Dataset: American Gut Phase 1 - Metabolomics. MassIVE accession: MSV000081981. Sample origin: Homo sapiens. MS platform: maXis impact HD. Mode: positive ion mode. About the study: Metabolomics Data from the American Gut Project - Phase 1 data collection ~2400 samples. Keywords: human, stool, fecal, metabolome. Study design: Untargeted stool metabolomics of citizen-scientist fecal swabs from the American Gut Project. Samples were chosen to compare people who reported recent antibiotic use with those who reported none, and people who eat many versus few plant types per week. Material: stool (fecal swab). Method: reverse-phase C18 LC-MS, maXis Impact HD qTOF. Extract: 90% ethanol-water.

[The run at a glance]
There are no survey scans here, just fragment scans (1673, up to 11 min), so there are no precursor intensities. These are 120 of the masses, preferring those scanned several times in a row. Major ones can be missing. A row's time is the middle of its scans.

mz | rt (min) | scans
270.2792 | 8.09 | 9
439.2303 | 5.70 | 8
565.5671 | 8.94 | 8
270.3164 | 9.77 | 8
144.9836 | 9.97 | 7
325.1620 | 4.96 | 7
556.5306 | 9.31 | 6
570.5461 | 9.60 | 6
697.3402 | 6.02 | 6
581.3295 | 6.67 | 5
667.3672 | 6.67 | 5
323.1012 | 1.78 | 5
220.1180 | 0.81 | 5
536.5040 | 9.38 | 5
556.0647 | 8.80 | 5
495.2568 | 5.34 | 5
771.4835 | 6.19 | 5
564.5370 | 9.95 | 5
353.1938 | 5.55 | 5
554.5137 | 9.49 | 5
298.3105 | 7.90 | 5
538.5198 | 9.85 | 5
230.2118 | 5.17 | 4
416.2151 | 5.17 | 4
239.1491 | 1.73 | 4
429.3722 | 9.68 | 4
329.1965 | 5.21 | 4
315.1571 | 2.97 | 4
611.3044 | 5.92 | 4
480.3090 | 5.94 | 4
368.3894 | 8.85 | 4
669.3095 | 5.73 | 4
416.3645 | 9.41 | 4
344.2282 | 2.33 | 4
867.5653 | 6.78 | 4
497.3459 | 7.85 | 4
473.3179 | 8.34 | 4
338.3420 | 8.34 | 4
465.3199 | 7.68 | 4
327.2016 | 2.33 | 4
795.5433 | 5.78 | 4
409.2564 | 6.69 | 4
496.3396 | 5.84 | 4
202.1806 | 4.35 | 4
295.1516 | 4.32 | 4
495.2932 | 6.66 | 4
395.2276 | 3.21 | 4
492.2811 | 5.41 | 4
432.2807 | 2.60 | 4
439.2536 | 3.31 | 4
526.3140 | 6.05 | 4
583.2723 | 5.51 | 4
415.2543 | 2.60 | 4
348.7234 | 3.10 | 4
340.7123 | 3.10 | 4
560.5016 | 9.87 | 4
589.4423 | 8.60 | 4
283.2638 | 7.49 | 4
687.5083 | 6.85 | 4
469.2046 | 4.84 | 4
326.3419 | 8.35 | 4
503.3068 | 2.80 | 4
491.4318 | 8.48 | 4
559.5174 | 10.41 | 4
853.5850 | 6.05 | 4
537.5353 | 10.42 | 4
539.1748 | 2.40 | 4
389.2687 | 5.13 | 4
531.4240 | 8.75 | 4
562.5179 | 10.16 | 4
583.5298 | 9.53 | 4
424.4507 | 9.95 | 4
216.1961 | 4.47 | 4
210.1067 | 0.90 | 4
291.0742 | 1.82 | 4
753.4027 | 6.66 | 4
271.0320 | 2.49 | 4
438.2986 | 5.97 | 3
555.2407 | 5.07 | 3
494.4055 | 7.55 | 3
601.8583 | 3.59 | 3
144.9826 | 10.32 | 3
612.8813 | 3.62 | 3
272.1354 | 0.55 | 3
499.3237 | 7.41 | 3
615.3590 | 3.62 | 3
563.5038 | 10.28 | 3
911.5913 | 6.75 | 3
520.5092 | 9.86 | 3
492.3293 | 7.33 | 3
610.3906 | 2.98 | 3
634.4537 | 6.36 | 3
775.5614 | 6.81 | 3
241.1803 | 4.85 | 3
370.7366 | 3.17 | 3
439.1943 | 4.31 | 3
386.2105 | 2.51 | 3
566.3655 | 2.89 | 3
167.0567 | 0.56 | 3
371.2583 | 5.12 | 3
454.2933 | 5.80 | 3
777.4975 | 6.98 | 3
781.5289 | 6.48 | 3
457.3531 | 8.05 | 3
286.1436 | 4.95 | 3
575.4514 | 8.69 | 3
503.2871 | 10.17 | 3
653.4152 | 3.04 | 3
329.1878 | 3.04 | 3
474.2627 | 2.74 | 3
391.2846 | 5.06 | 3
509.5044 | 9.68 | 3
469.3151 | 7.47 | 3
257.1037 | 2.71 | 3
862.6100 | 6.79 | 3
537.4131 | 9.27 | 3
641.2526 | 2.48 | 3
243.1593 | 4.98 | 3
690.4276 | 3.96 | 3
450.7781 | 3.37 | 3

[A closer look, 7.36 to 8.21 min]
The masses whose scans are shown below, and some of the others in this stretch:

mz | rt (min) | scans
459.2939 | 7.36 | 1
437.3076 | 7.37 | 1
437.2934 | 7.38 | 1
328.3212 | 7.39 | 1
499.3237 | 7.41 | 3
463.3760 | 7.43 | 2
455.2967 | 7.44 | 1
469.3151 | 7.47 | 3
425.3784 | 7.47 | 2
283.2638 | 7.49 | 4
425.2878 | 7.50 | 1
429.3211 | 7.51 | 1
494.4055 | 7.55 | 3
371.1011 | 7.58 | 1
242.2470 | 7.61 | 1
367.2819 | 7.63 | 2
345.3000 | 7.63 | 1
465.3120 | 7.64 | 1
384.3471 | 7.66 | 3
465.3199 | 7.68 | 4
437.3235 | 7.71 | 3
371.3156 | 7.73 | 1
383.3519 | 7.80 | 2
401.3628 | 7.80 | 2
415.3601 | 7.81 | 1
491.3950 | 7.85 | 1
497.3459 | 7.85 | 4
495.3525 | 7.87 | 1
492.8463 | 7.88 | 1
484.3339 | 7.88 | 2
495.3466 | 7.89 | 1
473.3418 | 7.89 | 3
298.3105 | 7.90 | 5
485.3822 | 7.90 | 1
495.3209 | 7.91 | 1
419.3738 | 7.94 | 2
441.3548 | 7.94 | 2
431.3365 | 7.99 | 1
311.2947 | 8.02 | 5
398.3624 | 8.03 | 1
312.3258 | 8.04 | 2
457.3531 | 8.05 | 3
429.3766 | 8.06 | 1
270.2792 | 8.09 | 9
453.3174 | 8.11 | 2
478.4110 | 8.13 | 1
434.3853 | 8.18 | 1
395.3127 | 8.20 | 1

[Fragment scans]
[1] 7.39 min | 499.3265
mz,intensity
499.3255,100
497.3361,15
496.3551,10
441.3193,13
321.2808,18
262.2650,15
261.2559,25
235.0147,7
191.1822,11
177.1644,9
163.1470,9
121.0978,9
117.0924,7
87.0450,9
Fragments with one fitting formula: 87.0450 C4H7O2+.

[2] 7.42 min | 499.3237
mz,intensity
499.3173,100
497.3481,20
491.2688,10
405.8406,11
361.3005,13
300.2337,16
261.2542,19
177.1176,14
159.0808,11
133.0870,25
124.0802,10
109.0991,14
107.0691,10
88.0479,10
Unassigned.

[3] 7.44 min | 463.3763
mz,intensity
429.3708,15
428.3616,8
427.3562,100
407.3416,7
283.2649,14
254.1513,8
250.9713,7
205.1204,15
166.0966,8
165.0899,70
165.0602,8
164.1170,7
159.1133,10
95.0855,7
Tentative composition C29H51O4+. A better scan would help confirm this. Confidence 0.88.
Fragment ions: 95.0855: C7H11+; 283.2649: C18H35O2+; 427.3562: C29H47O2+ loss of 2 H2O

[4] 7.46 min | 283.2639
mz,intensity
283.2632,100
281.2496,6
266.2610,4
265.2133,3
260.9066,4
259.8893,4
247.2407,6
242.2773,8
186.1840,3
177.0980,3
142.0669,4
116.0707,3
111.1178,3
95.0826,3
Tentative composition C18H35O2+. A better scan would help confirm this.

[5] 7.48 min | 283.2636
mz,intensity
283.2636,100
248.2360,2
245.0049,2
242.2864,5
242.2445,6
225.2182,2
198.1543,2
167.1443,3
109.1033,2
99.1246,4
Tentative composition C18H35O2+. A better scan would help confirm this.

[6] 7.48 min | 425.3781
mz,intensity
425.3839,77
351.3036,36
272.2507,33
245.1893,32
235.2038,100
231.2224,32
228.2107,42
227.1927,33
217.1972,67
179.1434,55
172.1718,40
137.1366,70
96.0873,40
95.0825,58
Tentative composition C30H49O+.

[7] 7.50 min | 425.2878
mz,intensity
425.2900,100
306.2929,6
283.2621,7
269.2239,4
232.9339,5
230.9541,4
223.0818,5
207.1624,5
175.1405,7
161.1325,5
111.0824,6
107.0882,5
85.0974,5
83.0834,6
Tentative composition C22H42NaO6+. A better scan would help confirm this.

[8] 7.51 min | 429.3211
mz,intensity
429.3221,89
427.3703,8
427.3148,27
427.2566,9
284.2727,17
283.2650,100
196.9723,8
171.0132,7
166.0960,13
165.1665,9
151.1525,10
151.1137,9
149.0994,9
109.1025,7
Tentative composition C24H45O6+. A better scan would help confirm this. Confidence 0.80.
Fragment ions: 283.2650: C18H35O2+; 429.3221: C24H45O6+ precursor

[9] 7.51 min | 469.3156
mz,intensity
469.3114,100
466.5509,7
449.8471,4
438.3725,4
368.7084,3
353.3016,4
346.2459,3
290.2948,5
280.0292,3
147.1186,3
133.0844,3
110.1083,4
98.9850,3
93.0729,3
Tentative composition C24H46NaO7+. This ion alone may not settle the call.

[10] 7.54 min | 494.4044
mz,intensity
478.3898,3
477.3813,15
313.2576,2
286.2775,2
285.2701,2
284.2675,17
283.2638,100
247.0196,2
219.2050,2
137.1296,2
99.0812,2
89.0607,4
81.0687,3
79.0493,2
Ion formula C26H56NO7+; adduct and structure open. Much of the strong signal is not assigned to this ion.

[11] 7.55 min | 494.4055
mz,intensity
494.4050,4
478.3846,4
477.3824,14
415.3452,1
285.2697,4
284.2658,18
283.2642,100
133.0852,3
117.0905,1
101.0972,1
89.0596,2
Ion formula C26H56NO7+; adduct and structure open. Much of the strong signal is not assigned to this ion.

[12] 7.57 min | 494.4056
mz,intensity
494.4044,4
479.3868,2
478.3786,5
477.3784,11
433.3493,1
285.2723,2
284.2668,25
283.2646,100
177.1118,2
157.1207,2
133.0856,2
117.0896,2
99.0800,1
Ion formula C26H56NO7+; adduct and structure open. Much of the strong signal is not assigned to this ion.

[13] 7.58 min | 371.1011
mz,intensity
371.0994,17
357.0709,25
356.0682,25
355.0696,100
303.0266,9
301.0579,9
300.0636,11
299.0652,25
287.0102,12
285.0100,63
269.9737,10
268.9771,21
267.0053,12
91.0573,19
Reads as siloxane background ion. Confidence 0.95.

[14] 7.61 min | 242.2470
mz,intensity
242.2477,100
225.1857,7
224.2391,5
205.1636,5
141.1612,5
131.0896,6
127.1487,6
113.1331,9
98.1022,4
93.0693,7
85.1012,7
Tentative composition C15H32NO+. Confidence 0.74.
Fragment ions: 85.1012: C6H13+; 93.0693: C7H9+; 113.1331: C8H17+; 127.1487: C9H19+; 224.2391: C15H30N+ loss of H2O; 242.2477: C15H32NO+ precursor

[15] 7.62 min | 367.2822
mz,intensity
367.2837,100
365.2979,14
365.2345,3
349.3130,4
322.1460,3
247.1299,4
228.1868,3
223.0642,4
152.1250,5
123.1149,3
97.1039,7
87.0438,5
Tentative composition C22H39O4+. A better scan would help confirm this.

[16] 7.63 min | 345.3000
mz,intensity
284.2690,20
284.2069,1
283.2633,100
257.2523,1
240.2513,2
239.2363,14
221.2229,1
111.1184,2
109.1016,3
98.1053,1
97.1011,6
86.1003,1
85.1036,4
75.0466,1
Tentatively 2-(2-hydroxyethoxy)ethyl hexadecanoate, CCCCCCCCCCCCCCCC(=O)OCCOCCO or a related isomer (C20H40O4, [M+H]+). A better scan would help confirm this. Confidence 0.62.
Fragment ions: 97.1011: C7H13+; 239.2363: C16H31O+; 283.2633: C18H35O2+ loss of C2H6O2

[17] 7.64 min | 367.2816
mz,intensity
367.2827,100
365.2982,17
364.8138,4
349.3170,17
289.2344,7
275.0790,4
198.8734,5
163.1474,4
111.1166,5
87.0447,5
Appears at about the same time as scan 16, and the two masses fit one molecule, C20H40O4, as [M+H]+ there and [M+Na]+ here. The ion is then C20H40NaO4+.

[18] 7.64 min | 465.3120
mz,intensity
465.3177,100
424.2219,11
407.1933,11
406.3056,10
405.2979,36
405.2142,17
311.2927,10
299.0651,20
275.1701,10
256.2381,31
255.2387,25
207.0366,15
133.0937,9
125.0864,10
Not annotated.

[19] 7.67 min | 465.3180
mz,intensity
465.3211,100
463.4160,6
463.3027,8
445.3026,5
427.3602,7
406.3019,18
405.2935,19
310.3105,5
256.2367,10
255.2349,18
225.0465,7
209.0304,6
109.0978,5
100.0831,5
Tentative composition C27H45O6+. A better scan would help confirm this.

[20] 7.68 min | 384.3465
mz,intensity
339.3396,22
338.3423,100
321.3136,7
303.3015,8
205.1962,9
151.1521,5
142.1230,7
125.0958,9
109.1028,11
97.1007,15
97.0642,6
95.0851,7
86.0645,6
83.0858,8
Likely formula C23H45NO3 ([M+H]+, ion C23H46NO3+). Confidence 0.80.
Fragment ions: 83.0858: C6H11+; 95.0851: C7H11+; 97.0642: C6H9O+; 97.1007: C7H13+; 125.0958: C8H13O+; 142.1230: C8H16NO+; 205.1962: C15H25+; 338.3423: C22H44NO+ loss of CH2O2

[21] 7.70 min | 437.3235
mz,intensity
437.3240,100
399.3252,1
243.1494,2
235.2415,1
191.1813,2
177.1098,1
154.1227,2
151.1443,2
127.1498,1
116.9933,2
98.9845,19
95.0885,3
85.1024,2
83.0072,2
Tentative composition C24H46NaO5+. This ion alone may not settle the call. Confidence 0.60.

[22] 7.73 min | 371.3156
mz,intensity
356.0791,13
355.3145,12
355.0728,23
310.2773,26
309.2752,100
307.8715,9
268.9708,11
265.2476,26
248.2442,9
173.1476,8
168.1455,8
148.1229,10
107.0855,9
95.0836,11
Ion formula C22H43O4+; adduct and structure open. A better scan would help confirm this. Much of the strong signal is not assigned to this ion.

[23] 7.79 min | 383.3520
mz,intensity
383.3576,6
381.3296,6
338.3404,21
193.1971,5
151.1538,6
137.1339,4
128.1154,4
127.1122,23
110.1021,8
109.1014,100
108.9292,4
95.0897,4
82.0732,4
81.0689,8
Ion formula C24H47O3+; adduct and structure open. A better scan would help confirm this. Confidence 0.95.
Fragment ions: 109.1014: C8H13+; 127.1122: C8H15O+

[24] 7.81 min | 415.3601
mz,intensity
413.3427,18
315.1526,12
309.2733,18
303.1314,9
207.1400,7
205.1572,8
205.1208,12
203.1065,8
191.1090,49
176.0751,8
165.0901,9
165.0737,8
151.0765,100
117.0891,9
Fragments with one fitting formula: 151.0765 C9H11O2+.

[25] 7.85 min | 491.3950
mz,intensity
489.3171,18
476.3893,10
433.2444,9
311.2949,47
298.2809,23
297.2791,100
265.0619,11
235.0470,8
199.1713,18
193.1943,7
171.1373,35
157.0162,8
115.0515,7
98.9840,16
Likely formula C27H54O7 ([M+H]+, ion C27H55O7+). A better scan would help confirm this. Confidence 0.90.
Fragment ions: 171.1373: C10H19O2+; 193.1943: C14H25+; 297.2791: C19H37O2+; 311.2949: C20H39O2+
Chance of each structure for C27H54O7 [M+H]+: 15% CCCCCCCCCCCCCCCCC(=O)OCCOCCOCCOCCOCCO (in silico); 85% not listed

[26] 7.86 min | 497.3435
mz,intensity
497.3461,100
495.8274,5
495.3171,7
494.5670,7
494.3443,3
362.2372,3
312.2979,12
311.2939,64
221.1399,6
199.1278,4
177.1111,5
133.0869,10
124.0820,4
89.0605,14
Tentative composition C26H50NaO7+. Confidence 0.57.
Fragment ions: 311.2939: C20H39O2+; 497.3461: C26H50NaO7+ precursor

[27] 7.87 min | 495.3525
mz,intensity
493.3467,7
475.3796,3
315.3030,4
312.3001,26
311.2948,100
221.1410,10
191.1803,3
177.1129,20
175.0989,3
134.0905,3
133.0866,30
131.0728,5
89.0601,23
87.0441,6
Tentative composition C24H52N2O6P+. A better scan would help confirm this. Confidence 0.74.
Fragment ions: 87.0441: C4H7O2+; 311.2948: C20H39O2+; 315.3030: C18H39N2O2+

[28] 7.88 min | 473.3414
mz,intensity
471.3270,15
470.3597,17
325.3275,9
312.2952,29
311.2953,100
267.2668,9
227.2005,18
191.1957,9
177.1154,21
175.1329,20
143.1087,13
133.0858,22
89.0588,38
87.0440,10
Tentative composition C31H46NaO2+. A better scan would help confirm this.

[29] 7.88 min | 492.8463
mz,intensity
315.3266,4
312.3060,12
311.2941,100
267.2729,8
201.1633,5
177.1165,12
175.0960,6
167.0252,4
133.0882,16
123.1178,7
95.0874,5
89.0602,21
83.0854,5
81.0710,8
Fragments with one fitting formula: 123.1178 C9H15+, 89.0602 C4H9O2+, 81.0710 C6H9+.

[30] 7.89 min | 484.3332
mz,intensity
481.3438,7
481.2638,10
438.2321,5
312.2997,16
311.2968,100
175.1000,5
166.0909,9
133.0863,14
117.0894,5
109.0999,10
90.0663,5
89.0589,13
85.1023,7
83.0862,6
Fragments with one fitting formula: 89.0589 C4H9O2+, 85.1023 C6H13+, 83.0862 C6H11+.

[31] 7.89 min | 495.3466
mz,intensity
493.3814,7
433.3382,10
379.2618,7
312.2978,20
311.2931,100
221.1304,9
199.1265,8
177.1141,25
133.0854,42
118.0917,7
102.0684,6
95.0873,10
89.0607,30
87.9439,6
Tentative composition C30H48NaO4+. This ion alone may not settle the call.

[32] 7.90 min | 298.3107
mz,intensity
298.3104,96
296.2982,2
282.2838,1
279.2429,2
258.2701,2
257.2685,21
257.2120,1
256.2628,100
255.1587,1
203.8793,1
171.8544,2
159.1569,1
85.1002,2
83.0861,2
Likely formula C19H39NO ([M+H]+, ion C19H40NO+). A better scan would help confirm this. Confidence 0.86.
Fragment ions: 256.2628: C16H34NO+ loss of C3H6; 298.3104: C19H40NO+ precursor

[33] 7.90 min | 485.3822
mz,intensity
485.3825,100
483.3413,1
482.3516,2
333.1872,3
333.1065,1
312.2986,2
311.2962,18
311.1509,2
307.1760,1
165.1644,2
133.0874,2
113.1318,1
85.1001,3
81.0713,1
Tentative composition C28H53O6+. Confidence 0.57.
Fragment ions: 113.1318: C8H17+; 165.1644: C12H21+; 311.2962: C20H39O2+; 485.3825: C28H53O6+ precursor
Chance of each structure for C28H52O6 [M+H]+: 19% C=C(C)C(=O)OCCOCCOCCOC(=O)CCCCCCCCCCCCCCCCC; 3% CCCCCC(CCC)COC(=O)OC1CCCCC1OC(=O)OCCCCCCCC(C)C; 78% not listed

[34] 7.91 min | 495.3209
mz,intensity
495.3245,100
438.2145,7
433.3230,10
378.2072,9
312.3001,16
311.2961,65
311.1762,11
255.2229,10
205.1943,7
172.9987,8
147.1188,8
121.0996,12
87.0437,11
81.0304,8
Fragments with one fitting formula: 87.0437 C4H7O2+.

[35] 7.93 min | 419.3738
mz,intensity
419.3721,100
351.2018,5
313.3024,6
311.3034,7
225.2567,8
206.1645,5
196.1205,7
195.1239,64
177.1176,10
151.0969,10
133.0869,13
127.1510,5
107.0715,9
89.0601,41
Likely formula C24H50O5 ([M+H]+, ion C24H51O5+). Confidence 0.75.
Fragment ions: 151.0969: C6H15O4+; 195.1239: C8H19O5+; 419.3721: C24H51O5+ precursor
Chance of each structure for C24H50O5 [M+H]+: 38% 2-[2-[2-(2-hexadecoxyethoxy)ethoxy]ethoxy]ethanol, CCCCCCCCCCCCCCCCOCCOCCOCCOCCO; 3% 2-[2-[2-(2-hexadecan-5-yloxyethoxy)ethoxy]ethoxy]ethanol, CCCCCCCCCCCC(CCCC)OCCOCCOCCOCCO; 3% 2-[2-[2-(2-hexadecan-6-yloxyethoxy)ethoxy]ethoxy]ethanol, CCCCCCCCCCC(CCCCC)OCCOCCOCCOCCO; 56% not listed

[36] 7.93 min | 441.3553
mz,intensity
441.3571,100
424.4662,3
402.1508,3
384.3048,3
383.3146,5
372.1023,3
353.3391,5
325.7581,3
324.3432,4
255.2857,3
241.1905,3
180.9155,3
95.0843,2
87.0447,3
Appears at about the same time as scan 35, and together they fit one molecule, C24H50O5, as [M+H]+ there and [M+Na]+ here. Without that clue: Tentative composition C26H49O5+. A better scan would help confirm this.

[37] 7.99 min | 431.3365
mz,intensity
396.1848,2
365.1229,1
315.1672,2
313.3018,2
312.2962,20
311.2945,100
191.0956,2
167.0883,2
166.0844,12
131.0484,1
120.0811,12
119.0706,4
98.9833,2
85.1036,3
Formula candidates: C24H47O6+ 0.20. Fragments with one fitting formula: 120.0811 C8H10N+.

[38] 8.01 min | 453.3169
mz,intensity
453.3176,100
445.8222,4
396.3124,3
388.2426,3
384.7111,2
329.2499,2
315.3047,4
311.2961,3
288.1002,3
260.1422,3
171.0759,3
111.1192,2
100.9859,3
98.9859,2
Tentative composition C24H46NaO6+. A better scan would help confirm this.

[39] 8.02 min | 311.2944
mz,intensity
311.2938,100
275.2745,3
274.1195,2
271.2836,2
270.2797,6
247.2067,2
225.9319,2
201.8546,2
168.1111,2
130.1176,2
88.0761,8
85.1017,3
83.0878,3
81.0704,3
Likely formula C20H38O2 ([M+H]+, ion C20H39O2+).

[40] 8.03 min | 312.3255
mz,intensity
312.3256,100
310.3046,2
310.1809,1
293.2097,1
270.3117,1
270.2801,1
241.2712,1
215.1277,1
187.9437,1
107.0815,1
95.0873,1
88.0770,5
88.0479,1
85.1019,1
Tentative composition C20H42NO+.

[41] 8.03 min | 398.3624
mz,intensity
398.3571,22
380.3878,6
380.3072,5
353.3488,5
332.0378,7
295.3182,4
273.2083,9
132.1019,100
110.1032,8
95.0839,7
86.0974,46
Likely formula C24H47NO3 ([M+H]+, ion C24H48NO3+). A better scan would help confirm this. Confidence 0.92.
Fragment ions: 86.0974: C5H12N+; 132.1019: C6H14NO2+
Chance of each structure for C24H47NO3 [M+H]+: 28% 4-methyl-2-(octadecanoylamino)pentanoic acid, CCCCCCCCCCCCCCCCCC(=O)NC(CC(C)C)C(=O)O; 16% 2-(octadecanoylamino)hexanoic acid, CCCCCCCCCCCCCCCCCC(=O)NC(CCCC)C(=O)O; 56% not listed

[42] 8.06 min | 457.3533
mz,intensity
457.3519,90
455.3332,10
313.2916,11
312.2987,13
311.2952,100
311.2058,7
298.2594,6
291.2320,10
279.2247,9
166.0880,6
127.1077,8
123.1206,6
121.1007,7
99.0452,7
Tentative composition C26H49O6+. A better scan would help confirm this. Confidence 0.88.
Fragment ions: 99.0452: C5H7O2+; 121.1007: C9H13+; 311.2952: C20H39O2+; 457.3519: C26H49O6+ precursor

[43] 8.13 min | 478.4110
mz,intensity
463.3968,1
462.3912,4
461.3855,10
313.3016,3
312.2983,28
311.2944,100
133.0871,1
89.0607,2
Ion formula C26H56NO6+; adduct and structure open. Much of the strong signal is not assigned to this ion.

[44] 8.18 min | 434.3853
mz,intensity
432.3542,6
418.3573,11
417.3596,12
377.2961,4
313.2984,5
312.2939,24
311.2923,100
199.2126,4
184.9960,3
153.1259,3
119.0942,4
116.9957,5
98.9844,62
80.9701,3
Ion formula C24H52NO5+; adduct and structure open. Much of the strong signal is not assigned to this ion.

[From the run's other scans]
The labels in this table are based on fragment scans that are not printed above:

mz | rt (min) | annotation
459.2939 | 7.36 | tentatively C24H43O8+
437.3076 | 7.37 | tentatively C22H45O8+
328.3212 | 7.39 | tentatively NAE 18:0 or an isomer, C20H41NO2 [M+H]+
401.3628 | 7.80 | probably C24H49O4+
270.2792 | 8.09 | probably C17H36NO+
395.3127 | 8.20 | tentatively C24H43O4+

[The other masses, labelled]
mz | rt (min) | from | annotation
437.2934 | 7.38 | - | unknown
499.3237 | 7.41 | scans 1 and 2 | unknown
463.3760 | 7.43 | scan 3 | tentatively C29H51O4+
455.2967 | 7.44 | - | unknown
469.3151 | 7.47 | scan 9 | tentatively C24H46NaO7+
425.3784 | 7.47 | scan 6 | tentatively C30H49O+
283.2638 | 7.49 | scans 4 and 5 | tentatively C18H35O2+
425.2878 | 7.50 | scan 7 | tentatively C22H42NaO6+
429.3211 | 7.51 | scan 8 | tentatively C24H45O6+
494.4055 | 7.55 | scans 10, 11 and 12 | probably C26H56NO7+ (the spectrum may be mixed)
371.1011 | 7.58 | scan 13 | probably a siloxane background ion
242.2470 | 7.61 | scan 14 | tentatively C15H32NO+
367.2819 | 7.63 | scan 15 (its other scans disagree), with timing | tentatively C22H39O4+, though it may just be [M+Na]+ of the molecule that gives 345.3000 (tentatively 2-(2-hydroxyethoxy)ethyl hexadecanoate or an isomer), usually a lab contaminant
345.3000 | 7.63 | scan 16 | tentatively 2-(2-hydroxyethoxy)ethyl hexadecanoate or an isomer, C20H40O4 [M+H]+, usually a lab contaminant
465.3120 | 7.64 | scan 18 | unknown
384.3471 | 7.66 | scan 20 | probably C23H45NO3 [M+H]+
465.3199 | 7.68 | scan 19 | tentatively C27H45O6+
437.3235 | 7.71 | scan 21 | tentatively C24H46NaO5+
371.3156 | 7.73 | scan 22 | probably C22H43O4+ (the spectrum may be mixed)
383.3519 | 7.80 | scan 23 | probably C24H47O3+
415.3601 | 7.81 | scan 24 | unknown
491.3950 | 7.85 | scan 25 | probably C27H54O7 [M+H]+
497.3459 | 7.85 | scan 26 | tentatively C26H50NaO7+
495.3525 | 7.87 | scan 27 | tentatively C24H52N2O6P+
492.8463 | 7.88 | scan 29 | unknown
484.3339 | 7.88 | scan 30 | unknown
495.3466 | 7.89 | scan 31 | tentatively C30H48NaO4+
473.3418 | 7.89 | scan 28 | tentatively C31H46NaO2+
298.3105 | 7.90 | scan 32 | probably C19H39NO [M+H]+
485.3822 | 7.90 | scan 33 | tentatively C28H53O6+
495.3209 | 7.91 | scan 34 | unknown
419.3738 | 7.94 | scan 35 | probably C24H50O5 [M+H]+
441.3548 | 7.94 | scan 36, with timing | tentatively C26H49O5+, though it may just be [M+Na]+ of the molecule that gives 419.3738 (C24H50O5)
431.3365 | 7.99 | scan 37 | unknown
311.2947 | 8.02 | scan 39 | probably C20H38O2 [M+H]+
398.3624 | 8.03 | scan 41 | probably C24H47NO3 [M+H]+
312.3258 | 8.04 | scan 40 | tentatively C20H42NO+
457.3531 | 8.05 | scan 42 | tentatively C26H49O6+
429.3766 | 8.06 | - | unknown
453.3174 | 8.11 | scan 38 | tentatively C24H46NaO6+
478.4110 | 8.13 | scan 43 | probably C26H56NO6+ (the spectrum may be mixed)
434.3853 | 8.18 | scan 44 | probably C24H52NO5+ (the spectrum may be mixed)